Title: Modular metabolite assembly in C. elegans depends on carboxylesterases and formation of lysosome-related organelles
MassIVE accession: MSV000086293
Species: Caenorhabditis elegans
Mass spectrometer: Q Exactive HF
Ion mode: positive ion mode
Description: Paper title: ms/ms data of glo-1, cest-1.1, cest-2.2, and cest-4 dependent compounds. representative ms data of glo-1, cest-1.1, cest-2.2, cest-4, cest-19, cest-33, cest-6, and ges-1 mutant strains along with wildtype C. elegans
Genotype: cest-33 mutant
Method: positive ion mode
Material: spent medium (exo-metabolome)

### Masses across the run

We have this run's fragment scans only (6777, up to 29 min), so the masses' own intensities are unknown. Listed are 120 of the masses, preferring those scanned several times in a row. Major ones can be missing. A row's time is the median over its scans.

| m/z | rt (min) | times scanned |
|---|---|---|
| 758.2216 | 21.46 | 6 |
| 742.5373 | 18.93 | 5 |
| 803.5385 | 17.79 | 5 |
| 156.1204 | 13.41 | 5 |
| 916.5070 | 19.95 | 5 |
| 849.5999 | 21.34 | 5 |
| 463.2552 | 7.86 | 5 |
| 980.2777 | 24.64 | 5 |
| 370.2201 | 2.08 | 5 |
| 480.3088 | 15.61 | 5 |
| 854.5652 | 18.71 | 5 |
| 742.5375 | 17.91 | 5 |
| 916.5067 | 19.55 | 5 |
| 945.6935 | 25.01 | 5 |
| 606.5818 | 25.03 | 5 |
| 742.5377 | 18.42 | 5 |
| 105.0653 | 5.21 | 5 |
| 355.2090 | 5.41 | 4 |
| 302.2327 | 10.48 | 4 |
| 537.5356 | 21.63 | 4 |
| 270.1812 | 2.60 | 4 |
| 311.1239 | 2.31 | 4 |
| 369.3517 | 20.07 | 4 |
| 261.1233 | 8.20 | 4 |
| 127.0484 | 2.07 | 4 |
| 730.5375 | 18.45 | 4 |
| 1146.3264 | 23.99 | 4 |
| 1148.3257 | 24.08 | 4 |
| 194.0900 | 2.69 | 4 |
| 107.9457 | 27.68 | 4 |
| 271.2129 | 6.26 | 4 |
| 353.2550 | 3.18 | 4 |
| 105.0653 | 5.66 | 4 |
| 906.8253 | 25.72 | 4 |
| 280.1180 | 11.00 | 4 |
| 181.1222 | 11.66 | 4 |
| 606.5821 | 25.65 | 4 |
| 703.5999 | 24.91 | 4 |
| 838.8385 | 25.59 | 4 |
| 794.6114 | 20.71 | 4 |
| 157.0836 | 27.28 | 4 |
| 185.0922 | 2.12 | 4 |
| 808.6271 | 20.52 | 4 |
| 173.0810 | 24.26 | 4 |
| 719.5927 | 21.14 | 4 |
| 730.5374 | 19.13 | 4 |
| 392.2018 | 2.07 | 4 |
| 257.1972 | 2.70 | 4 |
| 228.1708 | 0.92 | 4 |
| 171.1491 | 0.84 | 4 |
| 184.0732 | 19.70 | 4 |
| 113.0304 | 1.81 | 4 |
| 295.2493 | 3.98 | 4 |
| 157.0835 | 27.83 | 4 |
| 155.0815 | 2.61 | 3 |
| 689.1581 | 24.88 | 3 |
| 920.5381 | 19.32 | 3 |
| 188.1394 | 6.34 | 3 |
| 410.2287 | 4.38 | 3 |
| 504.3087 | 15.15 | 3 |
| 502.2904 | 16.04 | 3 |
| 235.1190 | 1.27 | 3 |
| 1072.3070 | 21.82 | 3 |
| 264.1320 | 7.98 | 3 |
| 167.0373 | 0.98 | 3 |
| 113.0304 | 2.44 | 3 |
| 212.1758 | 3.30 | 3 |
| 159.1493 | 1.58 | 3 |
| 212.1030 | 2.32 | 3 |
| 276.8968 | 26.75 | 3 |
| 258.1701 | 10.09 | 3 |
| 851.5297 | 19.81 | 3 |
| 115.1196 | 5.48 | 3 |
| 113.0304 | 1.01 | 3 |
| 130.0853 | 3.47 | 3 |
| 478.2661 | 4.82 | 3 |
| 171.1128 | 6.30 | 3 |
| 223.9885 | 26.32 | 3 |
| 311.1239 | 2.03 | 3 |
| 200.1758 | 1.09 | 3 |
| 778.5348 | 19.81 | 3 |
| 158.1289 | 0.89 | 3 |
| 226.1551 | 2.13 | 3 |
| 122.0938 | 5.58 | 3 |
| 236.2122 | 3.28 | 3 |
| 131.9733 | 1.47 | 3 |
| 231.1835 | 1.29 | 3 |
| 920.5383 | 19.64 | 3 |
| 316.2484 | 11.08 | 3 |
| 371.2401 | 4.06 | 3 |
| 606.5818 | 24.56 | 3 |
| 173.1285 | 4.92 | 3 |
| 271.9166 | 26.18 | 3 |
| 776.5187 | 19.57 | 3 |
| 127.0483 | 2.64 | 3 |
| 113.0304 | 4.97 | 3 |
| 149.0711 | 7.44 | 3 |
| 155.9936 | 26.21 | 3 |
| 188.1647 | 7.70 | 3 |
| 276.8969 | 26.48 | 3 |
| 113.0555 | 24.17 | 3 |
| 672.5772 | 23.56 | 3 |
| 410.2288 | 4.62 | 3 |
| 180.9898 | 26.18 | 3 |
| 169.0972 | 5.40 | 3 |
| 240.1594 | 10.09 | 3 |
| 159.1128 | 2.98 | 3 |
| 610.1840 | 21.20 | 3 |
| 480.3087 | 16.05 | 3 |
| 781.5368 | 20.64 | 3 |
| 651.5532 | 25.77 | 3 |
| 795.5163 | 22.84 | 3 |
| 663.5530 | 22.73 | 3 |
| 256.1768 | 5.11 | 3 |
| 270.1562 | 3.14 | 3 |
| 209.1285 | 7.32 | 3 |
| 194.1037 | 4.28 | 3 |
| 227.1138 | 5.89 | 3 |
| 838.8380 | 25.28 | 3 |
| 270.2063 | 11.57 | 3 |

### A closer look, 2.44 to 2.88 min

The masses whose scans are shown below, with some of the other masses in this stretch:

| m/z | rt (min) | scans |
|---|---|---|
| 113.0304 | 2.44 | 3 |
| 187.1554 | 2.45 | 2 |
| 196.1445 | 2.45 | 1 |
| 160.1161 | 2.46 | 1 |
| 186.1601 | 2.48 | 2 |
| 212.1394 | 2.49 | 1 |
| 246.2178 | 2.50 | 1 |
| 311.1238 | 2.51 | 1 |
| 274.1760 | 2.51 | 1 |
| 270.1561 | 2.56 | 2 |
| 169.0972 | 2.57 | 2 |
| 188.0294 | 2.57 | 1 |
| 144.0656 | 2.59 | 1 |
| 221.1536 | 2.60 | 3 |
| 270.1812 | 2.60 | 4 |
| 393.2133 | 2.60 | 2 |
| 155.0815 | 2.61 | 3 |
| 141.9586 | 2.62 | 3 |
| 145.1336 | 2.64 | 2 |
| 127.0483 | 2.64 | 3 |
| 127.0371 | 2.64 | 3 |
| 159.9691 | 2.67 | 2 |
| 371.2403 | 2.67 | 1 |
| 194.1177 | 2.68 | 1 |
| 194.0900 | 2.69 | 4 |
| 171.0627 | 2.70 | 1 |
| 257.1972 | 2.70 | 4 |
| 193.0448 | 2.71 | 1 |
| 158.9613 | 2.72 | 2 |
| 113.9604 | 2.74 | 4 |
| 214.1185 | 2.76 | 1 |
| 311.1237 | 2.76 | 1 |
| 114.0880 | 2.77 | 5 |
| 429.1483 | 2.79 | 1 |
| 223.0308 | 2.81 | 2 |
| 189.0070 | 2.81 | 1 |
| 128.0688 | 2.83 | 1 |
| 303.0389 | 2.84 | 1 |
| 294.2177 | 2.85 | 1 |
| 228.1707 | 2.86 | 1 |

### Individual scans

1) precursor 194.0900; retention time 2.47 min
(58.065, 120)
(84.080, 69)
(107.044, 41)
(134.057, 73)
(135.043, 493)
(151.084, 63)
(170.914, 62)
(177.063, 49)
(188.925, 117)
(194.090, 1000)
Tentative composition C7H13N3NaO2+. A better scan would help confirm this.

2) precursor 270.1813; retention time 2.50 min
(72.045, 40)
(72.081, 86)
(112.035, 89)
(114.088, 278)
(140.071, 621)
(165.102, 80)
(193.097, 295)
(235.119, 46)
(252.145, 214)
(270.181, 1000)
Tentative composition C13H24N3O3+. This ion alone may not settle the call.
Annotated peaks:
72.045 = C3H6NO+
72.081 = C4H10N+
140.071 = C7H10NO2+
165.102 = C9H13N2O+
193.097 = C10H13N2O2+
252.145 = C13H20N2O3+•
270.181 = C13H24N3O3+ (precursor)

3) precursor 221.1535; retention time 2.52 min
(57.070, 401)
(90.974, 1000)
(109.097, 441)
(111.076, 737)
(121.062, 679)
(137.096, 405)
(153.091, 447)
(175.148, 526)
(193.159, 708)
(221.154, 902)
C14H21O2+; most likely C14H20O2 as [M+H]+. No structure assigned.
Candidates for C14H20O2 [M+H]+, with the chance of each:
2,6-Di-tert-butyl-1,4-benzoquinone, CC(C)(C)C1=CC(=O)C=C(C(C)(C)C)C1=O: 0.22
3,5-Di-tert-butyl-o-benzoquinone, CC(C)(C)C1=CC(=O)C(=O)C(C(C)(C)C)=C1: 0.07
CC(C)(C)C1=CC(=O)C(C(C)(C)C)=CC1=O: 0.05
something else: 0.66
Annotated peaks:
57.070 = C4H9+
137.096 = C9H13O+
153.091 = C9H13O2+
175.148 = C13H19+
193.159 = C13H21O+
221.154 = C14H21O2+ (precursor)

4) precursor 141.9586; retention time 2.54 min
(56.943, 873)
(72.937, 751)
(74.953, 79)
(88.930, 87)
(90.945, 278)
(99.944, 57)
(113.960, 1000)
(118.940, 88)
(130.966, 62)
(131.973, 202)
Reads as inorganic or metal-containing ion.

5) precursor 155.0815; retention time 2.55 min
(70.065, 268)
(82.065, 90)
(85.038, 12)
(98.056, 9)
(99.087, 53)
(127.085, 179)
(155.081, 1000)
[M+H]+ of C7H10N2O2; probably Cyclo-prolylglycine, O=C1NCC(=O)N2CCCC12 or a near isomer. A better scan would help confirm this.
Annotated peaks:
70.065 = C4H8N+
82.065 = C5H8N+
85.038 = C3H5N2O+
155.081 = C7H11N2O2+ (precursor)

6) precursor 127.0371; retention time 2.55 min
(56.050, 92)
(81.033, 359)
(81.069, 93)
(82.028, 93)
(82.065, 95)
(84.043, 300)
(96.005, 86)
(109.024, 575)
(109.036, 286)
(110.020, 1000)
Fragments with one fitting formula: 82.028 C4H4NO+, 81.033 C5H5O+. No confident formula. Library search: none.

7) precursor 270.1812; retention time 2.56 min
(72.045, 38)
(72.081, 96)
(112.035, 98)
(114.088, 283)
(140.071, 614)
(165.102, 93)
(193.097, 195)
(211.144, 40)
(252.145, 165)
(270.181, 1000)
Tentative composition C13H24N3O3+. This ion alone may not settle the call.
Annotated peaks:
72.045 = C3H6NO+
72.081 = C4H10N+
140.071 = C7H10NO2+
165.102 = C9H13N2O+
193.097 = C10H13N2O2+
211.144 = C11H19N2O2+
252.145 = C13H20N2O3+•
270.181 = C13H24N3O3+ (precursor)

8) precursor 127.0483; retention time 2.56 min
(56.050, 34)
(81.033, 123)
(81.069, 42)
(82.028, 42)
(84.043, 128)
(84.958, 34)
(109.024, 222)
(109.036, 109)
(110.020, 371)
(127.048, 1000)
Precursor loses HNCO to 84.043. Fragments with one fitting formula: 82.028 C4H4NO+, 81.033 C5H5O+. No confident formula. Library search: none.

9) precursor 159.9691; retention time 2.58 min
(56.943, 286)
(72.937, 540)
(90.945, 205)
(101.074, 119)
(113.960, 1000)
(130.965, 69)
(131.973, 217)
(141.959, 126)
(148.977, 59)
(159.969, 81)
Reads as inorganic or metal-containing ion.

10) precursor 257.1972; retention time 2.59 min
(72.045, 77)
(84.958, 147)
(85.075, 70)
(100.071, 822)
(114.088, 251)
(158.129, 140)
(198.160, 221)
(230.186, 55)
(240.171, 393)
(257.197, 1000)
Tentative composition C12H25N4O2+.

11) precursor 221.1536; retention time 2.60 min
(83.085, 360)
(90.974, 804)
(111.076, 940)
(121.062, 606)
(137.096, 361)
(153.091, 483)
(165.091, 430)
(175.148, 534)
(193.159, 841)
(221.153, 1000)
C14H21O2+; most likely C14H20O2 as [M+H]+. No structure assigned.
Candidates for C14H20O2 [M+H]+, with the chance of each:
2,6-Di-tert-butyl-1,4-benzoquinone, CC(C)(C)C1=CC(=O)C=C(C(C)(C)C)C1=O: 0.22
3,5-Di-tert-butyl-o-benzoquinone, CC(C)(C)C1=CC(=O)C(=O)C(C(C)(C)C)=C1: 0.07
CC(C)(C)C1=CC(=O)C(C(C)(C)C)=CC1=O: 0.05
something else: 0.66
Annotated peaks:
83.085 = C6H11+
137.096 = C9H13O+
153.091 = C9H13O2+
165.091 = C10H13O2+
175.148 = C13H19+
193.159 = C13H21O+
221.153 = C14H21O2+ (precursor)

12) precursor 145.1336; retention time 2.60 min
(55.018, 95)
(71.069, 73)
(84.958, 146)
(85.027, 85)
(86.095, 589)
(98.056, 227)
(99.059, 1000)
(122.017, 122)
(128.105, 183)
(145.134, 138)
Tentative composition C7H17N2O+. Much of the strong signal is not assigned to this ion.

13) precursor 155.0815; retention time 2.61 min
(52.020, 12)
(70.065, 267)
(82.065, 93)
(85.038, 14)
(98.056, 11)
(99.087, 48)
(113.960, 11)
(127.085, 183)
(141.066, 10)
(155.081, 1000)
[M+H]+ of C7H10N2O2; probably Cyclo-prolylglycine, O=C1NCC(=O)N2CCCC12 or a near isomer. Class: Carboxylic acids and derivatives. A better scan would help confirm this.
Annotated peaks:
70.065 = C4H8N+
82.065 = C5H8N+
85.038 = C3H5N2O+
155.081 = C7H11N2O2+ (precursor)

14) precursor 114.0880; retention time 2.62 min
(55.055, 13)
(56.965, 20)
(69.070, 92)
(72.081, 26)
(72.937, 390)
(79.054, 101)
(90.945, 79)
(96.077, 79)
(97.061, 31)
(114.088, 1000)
Precursor loses H2O to 96.077. No confident formula. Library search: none.

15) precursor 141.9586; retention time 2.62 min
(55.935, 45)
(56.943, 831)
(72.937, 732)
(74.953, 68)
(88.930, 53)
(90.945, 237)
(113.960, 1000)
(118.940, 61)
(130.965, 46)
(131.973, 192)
Reads as inorganic or metal-containing ion.

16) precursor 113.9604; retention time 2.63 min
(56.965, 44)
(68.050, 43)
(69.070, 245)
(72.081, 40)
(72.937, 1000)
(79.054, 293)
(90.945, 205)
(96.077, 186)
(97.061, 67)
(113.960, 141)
No confident formula. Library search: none.

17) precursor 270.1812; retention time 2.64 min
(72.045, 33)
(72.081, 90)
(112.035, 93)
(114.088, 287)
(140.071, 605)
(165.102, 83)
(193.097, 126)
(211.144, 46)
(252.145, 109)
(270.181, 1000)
Fragments with one fitting formula: 72.081 C4H10N+, 72.045 C3H6NO+. No confident formula. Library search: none.

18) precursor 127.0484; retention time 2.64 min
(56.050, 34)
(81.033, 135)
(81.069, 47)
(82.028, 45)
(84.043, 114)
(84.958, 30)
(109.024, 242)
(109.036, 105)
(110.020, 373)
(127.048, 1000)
Precursor loses HNCO to 84.043. Fragments with one fitting formula: 82.028 C4H4NO+, 81.033 C5H5O+. No confident formula. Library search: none.

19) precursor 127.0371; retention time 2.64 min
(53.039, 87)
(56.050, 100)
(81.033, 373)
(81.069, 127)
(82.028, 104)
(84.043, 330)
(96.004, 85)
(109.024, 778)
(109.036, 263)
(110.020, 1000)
Fragments with one fitting formula: 82.028 C4H4NO+, 81.033 C5H5O+. No confident formula. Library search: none.

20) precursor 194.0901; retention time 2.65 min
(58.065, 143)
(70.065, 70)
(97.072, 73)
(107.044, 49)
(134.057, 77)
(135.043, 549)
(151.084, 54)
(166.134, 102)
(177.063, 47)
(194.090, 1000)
Tentative composition C7H13N3NaO2+.

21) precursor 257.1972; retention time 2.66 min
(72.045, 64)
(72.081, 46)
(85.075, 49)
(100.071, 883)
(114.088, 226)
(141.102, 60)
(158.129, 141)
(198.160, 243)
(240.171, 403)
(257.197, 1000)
Tentative composition C12H25N4O2+.

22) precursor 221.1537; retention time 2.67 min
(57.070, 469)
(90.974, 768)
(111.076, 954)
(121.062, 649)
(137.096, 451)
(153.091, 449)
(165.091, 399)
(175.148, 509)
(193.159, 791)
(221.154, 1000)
C14H21O2+; most likely C14H20O2 as [M+H]+. No structure assigned.
Candidates for C14H20O2 [M+H]+, with the chance of each:
2,6-Di-tert-butyl-1,4-benzoquinone, CC(C)(C)C1=CC(=O)C=C(C(C)(C)C)C1=O: 0.22
3,5-Di-tert-butyl-o-benzoquinone, CC(C)(C)C1=CC(=O)C(=O)C(C(C)(C)C)=C1: 0.07
CC(C)(C)C1=CC(=O)C(C(C)(C)C)=CC1=O: 0.05
something else: 0.66
Annotated peaks:
57.070 = C4H9+
137.096 = C9H13O+
153.091 = C9H13O2+
165.091 = C10H13O2+
175.148 = C13H19+
193.159 = C13H21O+
221.154 = C14H21O2+ (precursor)

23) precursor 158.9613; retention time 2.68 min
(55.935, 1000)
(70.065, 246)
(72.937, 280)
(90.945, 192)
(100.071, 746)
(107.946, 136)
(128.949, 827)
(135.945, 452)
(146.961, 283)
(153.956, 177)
Reads as salt cluster ion.

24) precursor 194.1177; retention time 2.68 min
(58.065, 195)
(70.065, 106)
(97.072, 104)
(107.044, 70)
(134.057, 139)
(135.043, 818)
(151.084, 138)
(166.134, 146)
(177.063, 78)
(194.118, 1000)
C11H16NO2+; most likely C11H15NO2 as [M+H]+. No structure assigned.
Annotated peaks:
58.065 = C3H8N+
70.065 = C4H8N+
135.043 = C8H7O2+
194.118 = C11H16NO2+ (precursor)

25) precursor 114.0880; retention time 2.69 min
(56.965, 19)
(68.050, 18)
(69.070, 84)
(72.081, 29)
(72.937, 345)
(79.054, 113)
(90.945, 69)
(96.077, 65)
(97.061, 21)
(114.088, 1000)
Precursor loses H2O to 96.077. No confident formula. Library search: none.

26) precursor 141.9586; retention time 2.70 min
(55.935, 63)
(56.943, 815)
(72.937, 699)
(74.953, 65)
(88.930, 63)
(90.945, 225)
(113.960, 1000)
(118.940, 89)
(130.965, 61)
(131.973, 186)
Reads as inorganic or metal-containing ion.

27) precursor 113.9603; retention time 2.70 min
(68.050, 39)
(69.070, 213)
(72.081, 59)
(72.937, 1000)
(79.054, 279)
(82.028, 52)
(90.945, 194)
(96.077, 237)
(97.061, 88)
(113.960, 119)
No confident formula. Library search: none.

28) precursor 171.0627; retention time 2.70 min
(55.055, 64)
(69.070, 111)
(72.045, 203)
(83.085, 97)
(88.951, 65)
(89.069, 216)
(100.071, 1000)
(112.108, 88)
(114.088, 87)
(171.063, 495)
Tentative composition C6H12NaO4+. This spectrum alone may not be enough to confirm it.

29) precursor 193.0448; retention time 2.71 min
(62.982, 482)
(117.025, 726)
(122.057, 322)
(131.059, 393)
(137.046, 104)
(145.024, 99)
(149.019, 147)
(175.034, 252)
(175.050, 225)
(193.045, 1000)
Precursor loses H2O to 175.034. No confident formula. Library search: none.

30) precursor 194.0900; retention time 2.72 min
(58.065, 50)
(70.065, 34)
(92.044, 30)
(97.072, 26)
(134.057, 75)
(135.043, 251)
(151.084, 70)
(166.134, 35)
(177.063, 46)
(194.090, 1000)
C7H13N3NaO2+; most likely C7H13N3O2 as [M+Na]+. No structure assigned.

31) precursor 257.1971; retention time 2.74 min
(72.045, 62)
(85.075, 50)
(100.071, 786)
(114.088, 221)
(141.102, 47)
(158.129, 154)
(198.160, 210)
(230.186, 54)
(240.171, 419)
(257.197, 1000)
Tentative composition C12H25N4O2+.

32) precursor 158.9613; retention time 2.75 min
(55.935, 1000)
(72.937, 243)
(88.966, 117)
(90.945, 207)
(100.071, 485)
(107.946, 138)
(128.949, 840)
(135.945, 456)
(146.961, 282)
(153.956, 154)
Reads as salt cluster ion.

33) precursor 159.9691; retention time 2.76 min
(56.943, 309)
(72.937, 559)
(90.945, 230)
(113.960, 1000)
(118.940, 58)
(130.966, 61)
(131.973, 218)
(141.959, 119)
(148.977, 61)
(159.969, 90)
Reads as inorganic or metal-containing ion.

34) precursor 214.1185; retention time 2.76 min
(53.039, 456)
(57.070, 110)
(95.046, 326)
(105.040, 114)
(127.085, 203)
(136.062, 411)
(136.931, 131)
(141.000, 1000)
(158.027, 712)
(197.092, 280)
Tentative composition C9H16N3O3+. This spectrum alone may not be enough to confirm it. Much of the strong signal is not assigned to this ion.

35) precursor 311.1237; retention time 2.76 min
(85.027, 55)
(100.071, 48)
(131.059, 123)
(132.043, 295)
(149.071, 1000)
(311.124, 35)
C14H19N2O6+; most likely C14H18N2O6 as [M+H]+. No structure assigned.
Annotated peaks:
85.027 = C4H5O2+
131.059 = C8H7N2+
132.043 = C8H6NO+
149.071 = C8H9N2O+
311.124 = C14H19N2O6+ (precursor)

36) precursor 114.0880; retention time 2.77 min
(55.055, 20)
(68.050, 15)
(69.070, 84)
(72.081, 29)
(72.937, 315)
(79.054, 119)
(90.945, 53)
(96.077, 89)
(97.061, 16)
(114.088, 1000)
Precursor loses H2O to 96.077. No confident formula. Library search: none.

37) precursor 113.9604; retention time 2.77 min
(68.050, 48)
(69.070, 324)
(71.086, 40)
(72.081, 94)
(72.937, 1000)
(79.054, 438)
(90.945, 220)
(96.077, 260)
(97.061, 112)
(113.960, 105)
No confident formula. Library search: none.

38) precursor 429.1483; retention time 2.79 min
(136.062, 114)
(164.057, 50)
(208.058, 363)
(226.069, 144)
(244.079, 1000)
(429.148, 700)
C16H26N2NaO10+; most likely C16H26N2O10 as [M+Na]+. No structure assigned. Class: Organooxygen compounds.
Candidates for C16H26N2O10 [M+Na]+, with the chance of each:
CC(=O)NC1C(OC2C(CO)OC3OC(C)=NC3C2O)OC(CO)C(O)C1O: 0.25
CC(=O)NC1C(OC2C3COC(O3)C(NC(C)=O)C2O)OC(CO)C(O)C1O: 0.04
something else: 0.71
Annotated peaks:
136.062 = C7H8N2O+•
208.058 = C8H11NNaO4+
226.069 = C8H13NNaO5+
244.079 = C8H15NNaO6+
429.148 = C16H26N2NaO10+ (precursor)

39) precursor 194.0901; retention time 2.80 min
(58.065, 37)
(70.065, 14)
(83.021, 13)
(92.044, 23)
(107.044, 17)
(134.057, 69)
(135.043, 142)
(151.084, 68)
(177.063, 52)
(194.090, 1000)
C7H13N3NaO2+; most likely C7H13N3O2 as [M+Na]+. No structure assigned.
Candidates for C7H13N3O2 [M+Na]+, with the chance of each:
N-carbamoyl-2-pyrrolidin-2-ylacetamide, NC(=O)NC(=O)CC1CCCN1: 0.10
something else: 0.90
Annotated peaks:
58.065 = C3H8N+
70.065 = C4H8N+
134.057 = C6H9NNaO+
151.084 = C6H12N2NaO+
177.063 = C7H10N2NaO2+
194.090 = C7H13N3NaO2+ (precursor)

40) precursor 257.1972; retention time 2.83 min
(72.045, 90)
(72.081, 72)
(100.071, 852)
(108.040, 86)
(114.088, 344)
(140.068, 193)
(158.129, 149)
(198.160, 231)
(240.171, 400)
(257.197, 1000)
Tentative composition C12H25N4O2+.

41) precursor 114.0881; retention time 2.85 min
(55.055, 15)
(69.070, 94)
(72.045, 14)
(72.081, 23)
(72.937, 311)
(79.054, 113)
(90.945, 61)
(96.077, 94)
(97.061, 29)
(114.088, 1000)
Precursor loses H2O to 96.077. No confident formula. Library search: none.

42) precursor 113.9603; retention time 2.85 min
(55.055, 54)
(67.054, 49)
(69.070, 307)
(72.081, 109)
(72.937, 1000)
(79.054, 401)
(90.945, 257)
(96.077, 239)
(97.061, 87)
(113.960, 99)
No confident formula. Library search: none.

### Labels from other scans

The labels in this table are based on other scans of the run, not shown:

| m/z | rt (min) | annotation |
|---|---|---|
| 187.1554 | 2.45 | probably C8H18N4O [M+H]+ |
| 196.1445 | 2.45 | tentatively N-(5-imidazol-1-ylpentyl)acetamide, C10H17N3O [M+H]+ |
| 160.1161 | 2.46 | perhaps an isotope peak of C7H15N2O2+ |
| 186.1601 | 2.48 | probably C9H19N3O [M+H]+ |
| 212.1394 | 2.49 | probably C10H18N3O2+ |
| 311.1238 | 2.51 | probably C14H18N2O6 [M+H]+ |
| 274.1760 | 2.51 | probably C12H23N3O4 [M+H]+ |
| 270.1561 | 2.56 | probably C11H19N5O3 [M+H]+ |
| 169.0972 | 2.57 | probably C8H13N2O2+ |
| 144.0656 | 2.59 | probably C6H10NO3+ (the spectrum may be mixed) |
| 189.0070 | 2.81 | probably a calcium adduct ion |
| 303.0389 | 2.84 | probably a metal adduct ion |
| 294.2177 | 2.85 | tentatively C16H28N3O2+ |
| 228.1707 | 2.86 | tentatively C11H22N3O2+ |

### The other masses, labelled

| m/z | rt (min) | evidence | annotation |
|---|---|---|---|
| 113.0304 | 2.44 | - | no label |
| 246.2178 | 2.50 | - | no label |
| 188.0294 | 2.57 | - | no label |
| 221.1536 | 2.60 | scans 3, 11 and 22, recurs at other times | probably C14H20O2 [M+H]+ (perhaps background, or a peak's tail) |
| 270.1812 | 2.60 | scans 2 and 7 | tentatively C13H24N3O3+ |
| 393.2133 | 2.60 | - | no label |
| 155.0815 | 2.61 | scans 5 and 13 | likely Cyclo-prolylglycine or an isomer, C7H10N2O2 [M+H]+ |
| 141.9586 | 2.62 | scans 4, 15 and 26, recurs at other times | probably an inorganic or metal-containing ion (perhaps background, or a peak's tail) |
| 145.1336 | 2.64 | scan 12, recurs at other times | tentatively C7H17N2O+ (the spectrum may be mixed) (perhaps background, or a peak's tail) |
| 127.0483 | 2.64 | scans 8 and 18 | no label |
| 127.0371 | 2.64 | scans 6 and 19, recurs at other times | no label (perhaps background, or a peak's tail) |
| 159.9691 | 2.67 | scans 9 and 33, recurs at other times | probably an inorganic or metal-containing ion (perhaps background, or a peak's tail) |
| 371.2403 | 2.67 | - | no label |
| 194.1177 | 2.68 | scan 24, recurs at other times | probably C11H15NO2 [M+H]+ (perhaps background, or a peak's tail) |
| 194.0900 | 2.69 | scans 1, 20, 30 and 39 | probably C7H13N3O2 [M+Na]+ |
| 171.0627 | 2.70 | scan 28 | tentatively C6H12NaO4+ |
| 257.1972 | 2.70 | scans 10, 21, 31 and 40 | tentatively C12H25N4O2+ |
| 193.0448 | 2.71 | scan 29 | no label |
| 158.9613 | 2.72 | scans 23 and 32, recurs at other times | probably a salt cluster ion (perhaps background, or a peak's tail) |
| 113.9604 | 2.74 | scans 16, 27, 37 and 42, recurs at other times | no label (perhaps background, or a peak's tail) |
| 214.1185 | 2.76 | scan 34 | tentatively C9H16N3O3+ (the spectrum may be mixed) |
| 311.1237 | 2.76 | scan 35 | probably C14H18N2O6 [M+H]+ |
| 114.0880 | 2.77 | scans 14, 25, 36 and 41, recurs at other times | no label (perhaps background, or a peak's tail) |
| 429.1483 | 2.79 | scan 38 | probably C16H26N2O10 [M+Na]+ |
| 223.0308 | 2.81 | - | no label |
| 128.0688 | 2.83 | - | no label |